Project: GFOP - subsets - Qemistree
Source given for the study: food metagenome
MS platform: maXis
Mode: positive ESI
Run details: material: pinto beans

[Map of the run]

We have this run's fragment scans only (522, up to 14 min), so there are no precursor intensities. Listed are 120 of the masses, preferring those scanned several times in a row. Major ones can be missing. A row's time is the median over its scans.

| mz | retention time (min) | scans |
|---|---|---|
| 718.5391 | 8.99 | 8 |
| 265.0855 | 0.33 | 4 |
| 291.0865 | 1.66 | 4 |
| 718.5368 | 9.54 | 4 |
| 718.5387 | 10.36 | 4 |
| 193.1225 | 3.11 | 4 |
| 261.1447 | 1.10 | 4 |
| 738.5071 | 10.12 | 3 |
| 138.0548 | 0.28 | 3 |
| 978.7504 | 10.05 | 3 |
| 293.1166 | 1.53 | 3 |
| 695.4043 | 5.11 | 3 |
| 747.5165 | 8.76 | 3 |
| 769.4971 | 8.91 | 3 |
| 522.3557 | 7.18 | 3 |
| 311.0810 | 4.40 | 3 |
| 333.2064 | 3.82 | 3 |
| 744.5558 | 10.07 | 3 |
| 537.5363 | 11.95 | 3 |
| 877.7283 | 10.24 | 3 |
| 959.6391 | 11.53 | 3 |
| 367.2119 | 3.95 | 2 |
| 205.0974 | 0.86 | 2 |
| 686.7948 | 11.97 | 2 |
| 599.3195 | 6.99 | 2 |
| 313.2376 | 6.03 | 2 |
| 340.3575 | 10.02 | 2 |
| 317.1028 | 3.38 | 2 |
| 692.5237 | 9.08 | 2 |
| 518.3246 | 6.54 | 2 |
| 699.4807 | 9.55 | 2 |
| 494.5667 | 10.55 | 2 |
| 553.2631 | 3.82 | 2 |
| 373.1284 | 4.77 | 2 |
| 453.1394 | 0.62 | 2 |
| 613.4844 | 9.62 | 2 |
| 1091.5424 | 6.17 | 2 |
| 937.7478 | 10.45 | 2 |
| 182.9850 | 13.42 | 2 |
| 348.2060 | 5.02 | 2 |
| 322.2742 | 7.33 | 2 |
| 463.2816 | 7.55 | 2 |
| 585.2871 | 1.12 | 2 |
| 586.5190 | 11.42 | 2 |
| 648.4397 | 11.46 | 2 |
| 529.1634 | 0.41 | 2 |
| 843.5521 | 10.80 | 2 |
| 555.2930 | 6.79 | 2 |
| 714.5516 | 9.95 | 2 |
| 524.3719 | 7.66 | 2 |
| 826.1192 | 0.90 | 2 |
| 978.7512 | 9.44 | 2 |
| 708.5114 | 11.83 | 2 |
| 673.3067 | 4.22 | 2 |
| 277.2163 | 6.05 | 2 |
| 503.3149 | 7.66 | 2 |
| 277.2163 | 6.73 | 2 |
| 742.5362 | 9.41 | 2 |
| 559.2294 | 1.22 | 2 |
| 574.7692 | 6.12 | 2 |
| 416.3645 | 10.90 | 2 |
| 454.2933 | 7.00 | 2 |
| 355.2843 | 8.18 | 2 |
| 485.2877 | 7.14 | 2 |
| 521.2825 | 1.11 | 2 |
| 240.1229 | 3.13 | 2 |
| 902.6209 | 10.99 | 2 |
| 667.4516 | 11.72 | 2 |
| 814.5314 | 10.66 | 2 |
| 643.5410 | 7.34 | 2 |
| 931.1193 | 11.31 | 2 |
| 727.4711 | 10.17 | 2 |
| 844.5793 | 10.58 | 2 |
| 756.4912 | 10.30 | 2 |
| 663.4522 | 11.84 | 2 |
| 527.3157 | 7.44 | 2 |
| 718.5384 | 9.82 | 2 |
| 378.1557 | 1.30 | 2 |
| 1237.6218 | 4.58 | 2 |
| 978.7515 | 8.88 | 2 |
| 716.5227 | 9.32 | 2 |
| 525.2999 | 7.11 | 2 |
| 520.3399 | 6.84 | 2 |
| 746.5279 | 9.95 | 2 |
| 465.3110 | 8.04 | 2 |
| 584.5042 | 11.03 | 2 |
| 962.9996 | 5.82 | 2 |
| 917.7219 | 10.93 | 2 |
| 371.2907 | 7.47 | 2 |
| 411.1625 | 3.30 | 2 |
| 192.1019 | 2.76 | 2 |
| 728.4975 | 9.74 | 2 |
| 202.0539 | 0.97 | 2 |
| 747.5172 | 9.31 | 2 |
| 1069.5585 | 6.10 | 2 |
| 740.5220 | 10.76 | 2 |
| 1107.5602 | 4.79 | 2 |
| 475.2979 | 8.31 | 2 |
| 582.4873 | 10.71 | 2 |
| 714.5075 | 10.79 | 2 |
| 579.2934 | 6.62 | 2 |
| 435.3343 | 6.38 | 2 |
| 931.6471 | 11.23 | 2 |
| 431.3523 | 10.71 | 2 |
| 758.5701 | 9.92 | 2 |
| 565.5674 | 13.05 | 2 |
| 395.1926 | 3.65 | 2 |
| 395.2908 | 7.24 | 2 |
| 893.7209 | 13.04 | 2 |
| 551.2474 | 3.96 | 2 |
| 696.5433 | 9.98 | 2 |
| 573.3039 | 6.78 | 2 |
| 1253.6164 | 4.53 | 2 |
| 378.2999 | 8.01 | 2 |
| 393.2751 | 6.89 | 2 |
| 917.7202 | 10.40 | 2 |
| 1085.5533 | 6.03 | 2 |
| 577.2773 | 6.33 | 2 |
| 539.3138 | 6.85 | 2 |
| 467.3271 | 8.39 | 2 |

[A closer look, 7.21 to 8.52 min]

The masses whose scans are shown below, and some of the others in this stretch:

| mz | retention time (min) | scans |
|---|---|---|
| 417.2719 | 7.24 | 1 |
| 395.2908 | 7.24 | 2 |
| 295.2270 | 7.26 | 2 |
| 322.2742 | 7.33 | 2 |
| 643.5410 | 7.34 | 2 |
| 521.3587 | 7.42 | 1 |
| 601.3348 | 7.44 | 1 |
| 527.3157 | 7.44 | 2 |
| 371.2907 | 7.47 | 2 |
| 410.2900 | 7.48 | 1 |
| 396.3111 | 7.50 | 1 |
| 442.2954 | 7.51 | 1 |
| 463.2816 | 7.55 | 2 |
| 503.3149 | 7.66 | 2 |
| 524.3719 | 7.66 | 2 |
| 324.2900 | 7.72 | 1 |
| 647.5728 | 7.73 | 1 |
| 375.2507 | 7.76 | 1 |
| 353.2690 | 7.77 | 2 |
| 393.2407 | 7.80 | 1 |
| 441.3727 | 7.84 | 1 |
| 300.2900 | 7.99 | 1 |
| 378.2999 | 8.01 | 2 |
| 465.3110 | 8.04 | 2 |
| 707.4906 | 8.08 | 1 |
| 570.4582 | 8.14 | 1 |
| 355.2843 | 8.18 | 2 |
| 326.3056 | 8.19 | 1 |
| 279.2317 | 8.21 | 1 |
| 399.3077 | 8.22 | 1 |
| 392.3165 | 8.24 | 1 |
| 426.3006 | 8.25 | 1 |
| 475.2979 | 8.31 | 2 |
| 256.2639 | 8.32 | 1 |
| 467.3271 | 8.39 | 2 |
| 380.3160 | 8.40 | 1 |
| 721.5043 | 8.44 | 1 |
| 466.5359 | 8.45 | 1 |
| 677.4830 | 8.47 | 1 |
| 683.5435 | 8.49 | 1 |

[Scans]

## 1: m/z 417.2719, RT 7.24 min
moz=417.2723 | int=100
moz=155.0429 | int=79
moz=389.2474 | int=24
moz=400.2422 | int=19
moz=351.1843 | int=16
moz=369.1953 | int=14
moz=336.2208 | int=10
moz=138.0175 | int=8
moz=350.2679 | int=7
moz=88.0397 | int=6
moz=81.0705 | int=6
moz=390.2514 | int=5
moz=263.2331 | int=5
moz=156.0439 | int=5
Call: Tentative composition C22H38N2NaO4+.

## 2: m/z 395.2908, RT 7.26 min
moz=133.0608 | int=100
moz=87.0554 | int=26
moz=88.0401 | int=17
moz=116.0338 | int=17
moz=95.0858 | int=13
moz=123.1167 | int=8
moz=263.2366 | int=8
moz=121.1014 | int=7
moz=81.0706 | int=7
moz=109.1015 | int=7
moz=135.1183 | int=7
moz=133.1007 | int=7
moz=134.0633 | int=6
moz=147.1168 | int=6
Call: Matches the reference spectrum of FA 18:2 amide of asparagine: C22H38N2O4, ion [M+H]+. Class: N-acyl amide.
Peak formulas, by exact mass:
  81.0706 C6H9+
  87.0554 C3H7N2O+
  88.0401 C3H6NO2+
  95.0858 C7H11+
  109.1015 C8H13+
  116.0338 C4H6NO3+
  121.1014 C9H13+
  123.1167 C9H15+
  133.0608 C4H9N2O3+
  133.1007 C10H13+
  147.1168 C11H15+
  263.2366 C18H31O+

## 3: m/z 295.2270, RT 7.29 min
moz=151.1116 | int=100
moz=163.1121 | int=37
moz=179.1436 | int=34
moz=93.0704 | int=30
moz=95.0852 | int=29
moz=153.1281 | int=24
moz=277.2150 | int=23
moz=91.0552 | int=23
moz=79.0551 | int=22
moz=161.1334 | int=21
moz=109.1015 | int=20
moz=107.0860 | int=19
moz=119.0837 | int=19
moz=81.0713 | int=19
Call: Composition C18H31O3+; not identified further. (p = 1.00).
Peak formulas, by exact mass:
  79.0551 C6H7+
  91.0552 C7H7+
  93.0704 C7H9+
  95.0852 C7H11+
  107.0860 C8H11+
  109.1015 C8H13+
  151.1116 C10H15O+
  153.1281 C10H17O+
  161.1334 C12H17+
  163.1121 C11H15O+
  179.1436 C12H19O+

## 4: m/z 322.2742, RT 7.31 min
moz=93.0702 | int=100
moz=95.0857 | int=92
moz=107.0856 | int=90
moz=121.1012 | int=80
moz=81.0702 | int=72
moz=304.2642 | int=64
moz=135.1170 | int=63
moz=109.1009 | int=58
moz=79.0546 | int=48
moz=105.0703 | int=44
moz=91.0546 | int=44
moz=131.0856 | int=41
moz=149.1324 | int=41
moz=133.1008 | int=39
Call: Composition C20H36NO2+; not identified further. (p = 1.00).
Peak formulas, by exact mass:
  79.0546 C6H7+
  81.0702 C6H9+
  91.0546 C7H7+
  93.0702 C7H9+
  95.0857 C7H11+
  105.0703 C8H9+
  107.0856 C8H11+
  109.1009 C8H13+
  121.1012 C9H13+
  131.0856 C10H11+
  133.1008 C10H13+
  135.1170 C10H15+
  149.1324 C11H17+
  304.2642 C20H34NO+ (loss of H2O)

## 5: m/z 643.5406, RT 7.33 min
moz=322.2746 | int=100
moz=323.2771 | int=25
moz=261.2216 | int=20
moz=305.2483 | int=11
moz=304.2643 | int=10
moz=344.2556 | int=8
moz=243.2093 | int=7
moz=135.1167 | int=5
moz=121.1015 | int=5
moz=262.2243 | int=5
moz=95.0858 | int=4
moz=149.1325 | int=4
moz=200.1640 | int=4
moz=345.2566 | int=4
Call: Tentative composition C40H71N2O4+. (p = 0.57).
Peak formulas, by exact mass:
  95.0858 C7H11+
  121.1015 C9H13+
  135.1167 C10H15+
  149.1325 C11H17+
  200.1640 C11H22NO2+
  261.2216 C18H29O+
  304.2643 C20H34NO+
  305.2483 C20H33O2+
  322.2746 C20H36NO2+
  345.2566 C26H33+

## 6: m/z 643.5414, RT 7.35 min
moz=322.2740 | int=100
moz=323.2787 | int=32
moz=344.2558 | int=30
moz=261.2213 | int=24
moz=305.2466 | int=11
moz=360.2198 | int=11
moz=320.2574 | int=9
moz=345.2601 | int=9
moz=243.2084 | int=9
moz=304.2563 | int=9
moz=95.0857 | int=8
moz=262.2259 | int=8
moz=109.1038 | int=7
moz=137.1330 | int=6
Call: Tentative composition C40H71N2O4+. (p = 0.57).
Peak formulas, by exact mass:
  95.0857 C7H11+
  137.1330 C10H17+
  261.2213 C18H29O+
  305.2466 C20H33O2+
  320.2574 C20H34NO2+
  322.2740 C20H36NO2+

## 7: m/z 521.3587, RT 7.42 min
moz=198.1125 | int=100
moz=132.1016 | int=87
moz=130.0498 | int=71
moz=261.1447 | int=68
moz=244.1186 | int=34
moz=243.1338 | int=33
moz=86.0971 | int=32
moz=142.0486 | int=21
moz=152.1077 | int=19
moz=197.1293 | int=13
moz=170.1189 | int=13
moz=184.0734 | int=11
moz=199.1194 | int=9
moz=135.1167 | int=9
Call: Tentative composition C29H49N2O6+. (p = 0.79).
Peak formulas, by exact mass:
  86.0971 C5H12N+
  130.0498 C5H8NO3+
  132.1016 C6H14NO2+
  135.1167 C10H15+
  152.1077 C9H14NO+
  197.1293 C10H17N2O2+
  198.1125 C10H16NO3+
  243.1338 C11H19N2O4+
  244.1186 C11H18NO5+
  261.1447 C11H21N2O5+

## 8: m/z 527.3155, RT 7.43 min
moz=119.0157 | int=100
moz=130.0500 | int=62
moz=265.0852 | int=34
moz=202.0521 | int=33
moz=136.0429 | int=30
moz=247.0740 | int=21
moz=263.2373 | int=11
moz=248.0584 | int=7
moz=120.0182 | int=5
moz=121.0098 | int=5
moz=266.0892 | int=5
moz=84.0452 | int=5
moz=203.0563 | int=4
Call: Tentative composition C24H49NO9P+. The selected precursor is its M+1 isotope peak.

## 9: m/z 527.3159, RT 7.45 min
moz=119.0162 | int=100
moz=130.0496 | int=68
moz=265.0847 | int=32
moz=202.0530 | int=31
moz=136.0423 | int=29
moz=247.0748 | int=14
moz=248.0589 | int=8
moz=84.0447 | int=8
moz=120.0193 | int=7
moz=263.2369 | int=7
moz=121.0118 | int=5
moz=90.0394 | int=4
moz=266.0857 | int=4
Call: Tentative composition C24H49NO9P+. The selected precursor is its M+1 isotope peak.

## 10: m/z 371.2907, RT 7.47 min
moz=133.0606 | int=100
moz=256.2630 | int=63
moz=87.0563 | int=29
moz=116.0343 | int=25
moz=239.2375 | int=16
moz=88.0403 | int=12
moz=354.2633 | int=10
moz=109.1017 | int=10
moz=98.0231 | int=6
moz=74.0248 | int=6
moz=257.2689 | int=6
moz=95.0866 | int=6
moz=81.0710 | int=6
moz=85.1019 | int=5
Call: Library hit: CCCCCCCCCCCCCCCC(=O)NC(CC(N)=O)C(=O)O; C20H38N2O4; [M+H]+. Chain isomers are possible.
Peak formulas, by exact mass:
  85.1019 C6H13+
  87.0563 C3H7N2O+
  88.0403 C3H6NO2+
  95.0866 C7H11+
  98.0231 C4H4NO2+
  109.1017 C8H13+
  116.0343 C4H6NO3+
  133.0606 C4H9N2O3+
  239.2375 C16H31O+
  256.2630 C16H34NO+
  354.2633 C20H36NO4+ (loss of NH3)

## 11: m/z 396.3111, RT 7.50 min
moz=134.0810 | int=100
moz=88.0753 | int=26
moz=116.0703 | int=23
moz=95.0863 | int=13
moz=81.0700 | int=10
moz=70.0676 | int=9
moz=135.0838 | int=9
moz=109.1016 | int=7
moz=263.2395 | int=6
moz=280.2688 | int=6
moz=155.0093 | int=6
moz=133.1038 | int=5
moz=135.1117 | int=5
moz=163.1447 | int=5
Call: Composition C23H42NO4+; not identified further. (p = 1.00).
Peak formulas, by exact mass:
  81.0700 C6H9+
  88.0753 C4H10NO+
  95.0863 C7H11+
  109.1016 C8H13+
  116.0703 C5H10NO2+
  134.0810 C5H12NO3+

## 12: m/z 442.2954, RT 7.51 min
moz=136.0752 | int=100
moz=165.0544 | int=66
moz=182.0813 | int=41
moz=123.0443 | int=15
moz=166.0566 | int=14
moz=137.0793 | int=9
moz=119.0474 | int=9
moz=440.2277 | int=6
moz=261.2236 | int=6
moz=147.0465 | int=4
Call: Tentatively the lipid FA 18:3 amide of tyrosine (C27H39NO4, [M+H]+). (p = 0.69).
Peak formulas, by exact mass:
  123.0443 C7H7O2+
  136.0752 C8H10NO+
  165.0544 C9H9O3+
  182.0813 C9H12NO3+

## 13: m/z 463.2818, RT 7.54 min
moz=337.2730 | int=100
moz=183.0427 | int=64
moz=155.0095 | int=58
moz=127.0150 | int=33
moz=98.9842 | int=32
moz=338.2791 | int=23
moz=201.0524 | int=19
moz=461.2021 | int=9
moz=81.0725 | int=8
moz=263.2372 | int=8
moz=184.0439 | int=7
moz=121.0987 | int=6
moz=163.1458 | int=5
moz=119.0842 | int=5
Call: [M+H]+ of C23H43O7P; a weak lead is CCCCCC=CCC=CCCCCCCCC(=O)OCC(O)COP(=O)(O)OCC or something close to it. (p = 0.52). Class: Glycerophospholipids.
Peak formulas, by exact mass:
  98.9842 H4O4P+
  127.0150 C2H8O4P+
  155.0095 C3H8O5P+
  183.0427 C5H12O5P+
  201.0524 C5H14O6P+
  263.2372 C18H31O+
  337.2730 C21H37O3+
Possible structures for C23H43O7P [M+H]+ (probability):
  CCCCCC=CCC=CCCCCCCCC(=O)OCC(O)COP(=O)(O)OCC: 41%
  CCCCCC=CCC=CCCCCCCCC(=O)OC(CO)COP(=O)(O)OCC (in silico): 5%
  other: 54%

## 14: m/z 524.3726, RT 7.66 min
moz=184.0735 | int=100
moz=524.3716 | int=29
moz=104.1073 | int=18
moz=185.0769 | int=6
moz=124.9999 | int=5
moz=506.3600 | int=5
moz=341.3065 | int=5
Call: lysophosphatidylcholine; LPC 18:0; C26H54NO7P; [M+H]+.
Peak formulas, by exact mass:
  104.1073 C5H14NO+
  124.9999 C2H6O4P+
  184.0735 C5H15NO4P+
  341.3065 C21H41O3+
  506.3600 C26H53NO6P+ (loss of H2O)
  524.3716 precursor

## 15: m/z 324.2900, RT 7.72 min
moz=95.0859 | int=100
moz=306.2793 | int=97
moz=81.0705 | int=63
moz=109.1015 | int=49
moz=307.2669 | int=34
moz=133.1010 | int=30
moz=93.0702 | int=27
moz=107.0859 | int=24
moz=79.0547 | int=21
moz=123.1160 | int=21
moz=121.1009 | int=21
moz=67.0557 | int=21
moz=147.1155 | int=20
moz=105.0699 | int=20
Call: Composition C20H38NO2+; not identified further. (p = 1.00).
Peak formulas, by exact mass:
  79.0547 C6H7+
  81.0705 C6H9+
  93.0702 C7H9+
  95.0859 C7H11+
  105.0699 C8H9+
  107.0859 C8H11+
  109.1015 C8H13+
  121.1009 C9H13+
  123.1160 C9H15+
  133.1010 C10H13+
  306.2793 C20H36NO+ (loss of H2O)

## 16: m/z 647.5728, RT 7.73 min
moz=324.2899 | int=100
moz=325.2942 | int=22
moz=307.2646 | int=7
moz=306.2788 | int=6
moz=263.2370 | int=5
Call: Likely the lipid NAE 18:2 (C20H37NO2, [2M+H]+). Another ion of the same compound would help confirm this. (p = 0.74).
Peak formulas, by exact mass:
  263.2370 C18H31O+
  306.2788 C20H36NO+
  324.2899 C20H38NO2+

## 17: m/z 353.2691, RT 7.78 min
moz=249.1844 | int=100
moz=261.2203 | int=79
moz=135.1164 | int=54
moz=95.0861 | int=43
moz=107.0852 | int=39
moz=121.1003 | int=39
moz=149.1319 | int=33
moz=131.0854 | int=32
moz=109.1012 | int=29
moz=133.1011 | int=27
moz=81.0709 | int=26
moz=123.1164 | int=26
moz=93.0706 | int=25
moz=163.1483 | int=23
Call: Lipid MG 18:3 (C21H36O4, [M+H]+); chains and positions are not fixed. (p = 0.90).
Peak formulas, by exact mass:
  81.0709 C6H9+
  93.0706 C7H9+
  95.0861 C7H11+
  107.0852 C8H11+
  109.1012 C8H13+
  121.1003 C9H13+
  123.1164 C9H15+
  131.0854 C10H11+
  133.1011 C10H13+
  135.1164 C10H15+
  149.1319 C11H17+
  163.1483 C12H19+
  249.1844 C16H25O2+

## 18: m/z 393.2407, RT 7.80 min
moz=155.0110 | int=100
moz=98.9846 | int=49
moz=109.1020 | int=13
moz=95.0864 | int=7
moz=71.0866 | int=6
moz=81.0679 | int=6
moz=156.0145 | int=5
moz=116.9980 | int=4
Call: Composition C19H38O6P+; not identified further. (p = 0.99). Class: Glycerophospholipids.
Peak formulas, by exact mass:
  95.0864 C7H11+
  98.9846 H4O4P+
  109.1020 C8H13+
  155.0110 C3H8O5P+

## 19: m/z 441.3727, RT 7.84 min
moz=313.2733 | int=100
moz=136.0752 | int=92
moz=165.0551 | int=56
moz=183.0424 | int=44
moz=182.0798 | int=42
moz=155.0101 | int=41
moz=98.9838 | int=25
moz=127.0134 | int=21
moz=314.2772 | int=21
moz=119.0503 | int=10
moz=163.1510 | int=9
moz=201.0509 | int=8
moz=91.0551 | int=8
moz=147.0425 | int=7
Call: Unassigned.

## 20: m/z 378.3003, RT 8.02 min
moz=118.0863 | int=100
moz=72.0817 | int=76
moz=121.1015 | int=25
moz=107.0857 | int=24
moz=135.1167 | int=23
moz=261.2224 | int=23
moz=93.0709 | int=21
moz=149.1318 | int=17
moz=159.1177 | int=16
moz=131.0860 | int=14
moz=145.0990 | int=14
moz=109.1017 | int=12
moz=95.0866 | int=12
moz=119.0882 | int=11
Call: Composition C23H40NO3+; not identified further. (p = 1.00). Class: Carboxylic acids and derivatives.
Peak formulas, by exact mass:
  72.0817 C4H10N+
  107.0857 C8H11+
  109.1017 C8H13+
  118.0863 C5H12NO2+
  121.1015 C9H13+
  131.0860 C10H11+
  135.1167 C10H15+
  149.1318 C11H17+
  159.1177 C12H15+

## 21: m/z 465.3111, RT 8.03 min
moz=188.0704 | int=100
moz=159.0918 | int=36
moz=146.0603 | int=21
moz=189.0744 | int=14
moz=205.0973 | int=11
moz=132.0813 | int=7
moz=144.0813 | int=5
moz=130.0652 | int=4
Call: Composition C29H41N2O3+; not identified further. (p = 1.00). Class: Carboxylic acids and derivatives.
Peak formulas, by exact mass:
  130.0652 C9H8N+
  132.0813 C9H10N+
  144.0813 C10H10N+
  146.0603 C9H8NO+
  159.0918 C10H11N2+
  188.0704 C11H10NO2+
  205.0973 C11H13N2O2+

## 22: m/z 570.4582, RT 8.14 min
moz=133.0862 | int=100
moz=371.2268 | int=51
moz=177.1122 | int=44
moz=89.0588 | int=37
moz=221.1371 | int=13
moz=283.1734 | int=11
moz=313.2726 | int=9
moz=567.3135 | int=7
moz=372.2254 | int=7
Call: C29H64NO9+; most likely C29H60O9 as [M+NH4]+. No structure assigned. (p = 0.93). Class: Organooxygen compounds.
Peak formulas, by exact mass:
  89.0588 C4H9O2+
  133.0862 C6H13O3+
  177.1122 C8H17O4+
  371.2268 C16H35O9+
Possible structures for C29H60O9 [M+NH4]+ (probability):
  CCCCCCCCCCCC(C)OCCOCCOCCOCCOCCOCCOCCOCCO: 26%
  CCCCCCCCCCCCCOCCOCCOCCOCCOCCOCCOCCOCCO: 14%
  CCCCCCCCCCC(CC)OCCOCCOCCOCCOCCOCCOCCOCCO (in silico): 4%
  CCCCCCC(CCCCCC)OCCOCCOCCOCCOCCOCCOCCOCCO (in silico): 3%
  other: 53%

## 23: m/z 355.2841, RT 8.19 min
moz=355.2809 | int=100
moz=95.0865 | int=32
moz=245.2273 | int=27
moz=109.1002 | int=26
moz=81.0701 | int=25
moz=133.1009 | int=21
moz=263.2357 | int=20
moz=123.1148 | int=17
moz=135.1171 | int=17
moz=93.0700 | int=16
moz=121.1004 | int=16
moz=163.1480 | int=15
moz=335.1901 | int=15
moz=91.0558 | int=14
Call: Small ions: 163.1480 C12H19+, 135.1171 C10H15+, 133.1009 C10H13+, 93.0700 C7H9+, 81.0701 C6H9+.

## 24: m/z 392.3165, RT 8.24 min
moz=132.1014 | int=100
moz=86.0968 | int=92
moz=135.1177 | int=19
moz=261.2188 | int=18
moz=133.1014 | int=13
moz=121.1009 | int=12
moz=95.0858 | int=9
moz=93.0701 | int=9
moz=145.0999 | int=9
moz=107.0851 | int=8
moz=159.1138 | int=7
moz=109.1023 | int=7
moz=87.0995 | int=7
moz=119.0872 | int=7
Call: C24H42NO3+; most likely C24H41NO3 as [M+H]+. No structure assigned. (p = 0.98). Class: Carboxylic acids and derivatives.
Peak formulas, by exact mass:
  86.0968 C5H12N+
  93.0701 C7H9+
  95.0858 C7H11+
  107.0851 C8H11+
  121.1009 C9H13+
  132.1014 C6H14NO2+
  133.1014 C10H13+
  135.1177 C10H15+

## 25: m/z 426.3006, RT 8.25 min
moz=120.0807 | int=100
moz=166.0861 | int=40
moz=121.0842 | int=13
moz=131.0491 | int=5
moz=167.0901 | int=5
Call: C27H40NO3+; most likely C27H39NO3 as [M+H]+. No structure assigned. (p = 0.98). Class: Carboxylic acids and derivatives.
Peak formulas, by exact mass:
  120.0807 C8H10N+
  131.0491 C9H7O+
  166.0861 C9H12NO2+

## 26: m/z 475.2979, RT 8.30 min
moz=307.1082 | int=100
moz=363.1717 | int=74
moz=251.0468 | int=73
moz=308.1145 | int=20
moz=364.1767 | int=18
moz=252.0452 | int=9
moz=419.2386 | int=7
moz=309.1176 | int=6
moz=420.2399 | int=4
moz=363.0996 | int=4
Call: C28H44O4P+; most likely C28H43O4P as [M+H]+. No structure assigned. (p = 0.90). Class: Organic phosphoric acids and derivatives.
Peak formulas, by exact mass:
  251.0468 C12H12O4P+
  363.1717 C20H28O4P+

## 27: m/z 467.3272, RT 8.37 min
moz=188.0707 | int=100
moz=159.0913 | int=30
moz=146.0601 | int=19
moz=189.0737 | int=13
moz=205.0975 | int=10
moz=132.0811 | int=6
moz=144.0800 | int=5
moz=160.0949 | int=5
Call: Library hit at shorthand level: FA 18:2 amide of tryptophan | C29H42N2O3 | [M+H]+. Class: N-acyl amide.
Peak formulas, by exact mass:
  132.0811 C9H10N+
  144.0800 C10H10N+
  146.0601 C9H8NO+
  159.0913 C10H11N2+
  188.0707 C11H10NO2+
  205.0975 C11H13N2O2+

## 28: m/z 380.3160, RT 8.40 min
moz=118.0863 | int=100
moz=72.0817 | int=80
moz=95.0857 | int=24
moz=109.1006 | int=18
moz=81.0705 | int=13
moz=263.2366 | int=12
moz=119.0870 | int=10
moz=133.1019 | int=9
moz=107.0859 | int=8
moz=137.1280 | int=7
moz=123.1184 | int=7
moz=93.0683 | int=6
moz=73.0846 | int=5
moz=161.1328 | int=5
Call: C23H42NO3+; most likely C23H41NO3 as [M+H]+. No structure assigned. (p = 0.94). Class: Carboxylic acids and derivatives.
Peak formulas, by exact mass:
  72.0817 C4H10N+
  81.0705 C6H9+
  95.0857 C7H11+
  107.0859 C8H11+
  109.1006 C8H13+
  118.0863 C5H12NO2+
  133.1019 C10H13+
  161.1328 C12H17+
  263.2366 C18H31O+

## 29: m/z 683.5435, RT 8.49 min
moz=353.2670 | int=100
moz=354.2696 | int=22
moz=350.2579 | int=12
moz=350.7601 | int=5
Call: Composition C38H76NaO8+; not identified further. (p = 0.99).
Peak formulas, by exact mass:
  353.2670 C19H38NaO4+

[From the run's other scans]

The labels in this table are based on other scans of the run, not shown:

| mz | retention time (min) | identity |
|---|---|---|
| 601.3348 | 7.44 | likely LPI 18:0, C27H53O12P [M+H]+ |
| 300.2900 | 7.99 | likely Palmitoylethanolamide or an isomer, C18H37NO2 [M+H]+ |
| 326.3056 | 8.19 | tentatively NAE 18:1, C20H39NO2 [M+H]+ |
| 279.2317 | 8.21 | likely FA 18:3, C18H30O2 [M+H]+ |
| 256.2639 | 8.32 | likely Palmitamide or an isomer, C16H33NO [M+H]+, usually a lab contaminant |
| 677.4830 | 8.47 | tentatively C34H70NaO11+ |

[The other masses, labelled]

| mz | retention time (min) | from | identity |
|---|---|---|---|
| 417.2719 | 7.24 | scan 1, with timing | probably [M+Na]+ of the molecule that gives 395.2908 (putatively FA 18:2 amide of asparagine) |
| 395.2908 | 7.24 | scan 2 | putatively FA 18:2 amide of asparagine, C22H38N2O4 [M+H]+ |
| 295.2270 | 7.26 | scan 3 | C18H31O3+ |
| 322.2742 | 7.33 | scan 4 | C20H36NO2+ |
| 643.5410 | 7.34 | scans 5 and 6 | tentatively C40H71N2O4+ |
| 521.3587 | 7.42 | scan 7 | tentatively C29H49N2O6+ |
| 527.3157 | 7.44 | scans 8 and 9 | perhaps an isotope peak of C24H49NO9P+ |
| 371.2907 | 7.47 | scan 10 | putatively CCCCCCCCCCCCCCCC(=O)NC(CC(N)=O)C(=O)O or an isomer, C20H38N2O4 [M+H]+ |
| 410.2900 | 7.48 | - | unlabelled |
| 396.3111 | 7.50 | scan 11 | C23H42NO4+ |
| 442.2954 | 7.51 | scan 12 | tentatively FA 18:3 amide of tyrosine, C27H39NO4 [M+H]+ |
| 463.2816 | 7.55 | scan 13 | tentatively CCCCCC=CCC=CCCCCCCCC(=O)OCC(O)COP(=O)(O)OCC or an isomer, C23H43O7P [M+H]+ |
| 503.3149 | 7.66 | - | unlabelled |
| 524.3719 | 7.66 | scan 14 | LPC 18:0, C26H54NO7P [M+H]+ |
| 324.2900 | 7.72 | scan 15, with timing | probably [M+H]+ of the molecule that gives 647.5728 (likely NAE 18:2) |
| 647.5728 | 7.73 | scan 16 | likely NAE 18:2, C20H37NO2 [2M+H]+ |
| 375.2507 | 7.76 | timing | probably [M+Na]+ of the molecule that gives 353.2690 (MG 18:3) |
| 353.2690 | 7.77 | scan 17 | MG 18:3, C21H36O4 [M+H]+ |
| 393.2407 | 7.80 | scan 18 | C19H38O6P+ |
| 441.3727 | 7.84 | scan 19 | unlabelled |
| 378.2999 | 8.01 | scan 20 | C23H40NO3+ |
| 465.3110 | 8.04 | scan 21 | C29H41N2O3+ |
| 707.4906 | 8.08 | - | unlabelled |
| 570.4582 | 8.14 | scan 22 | probably C29H60O9 [M+NH4]+ |
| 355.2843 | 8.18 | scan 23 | unlabelled |
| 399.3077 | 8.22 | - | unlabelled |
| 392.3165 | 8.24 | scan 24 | probably C24H41NO3 [M+H]+ |
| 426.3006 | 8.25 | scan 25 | probably C27H39NO3 [M+H]+ |
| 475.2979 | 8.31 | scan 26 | probably C28H43O4P [M+H]+ |
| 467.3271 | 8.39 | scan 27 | putatively FA 18:2 amide of tryptophan, C29H42N2O3 [M+H]+ |
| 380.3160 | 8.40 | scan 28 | probably C23H41NO3 [M+H]+ |
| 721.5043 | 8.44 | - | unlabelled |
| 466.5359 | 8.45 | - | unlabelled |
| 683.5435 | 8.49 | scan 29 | C38H76NaO8+ |

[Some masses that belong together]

- At 7.24 min, 2 masses probably come from one molecule, putatively FA 18:2 amide of asparagine (C22H38N2O4): 395.2908 [M+H]+ and 417.2719 [M+Na]+.
- At 7.73 min, 2 masses probably come from one molecule, likely NAE 18:2 (C20H37NO2): 647.5728 [2M+H]+ and 324.2900 [M+H]+.
- At 7.77 min, 2 masses probably come from one molecule, MG 18:3 (C21H36O4): 353.2690 [M+H]+ and 375.2507 [M+Na]+.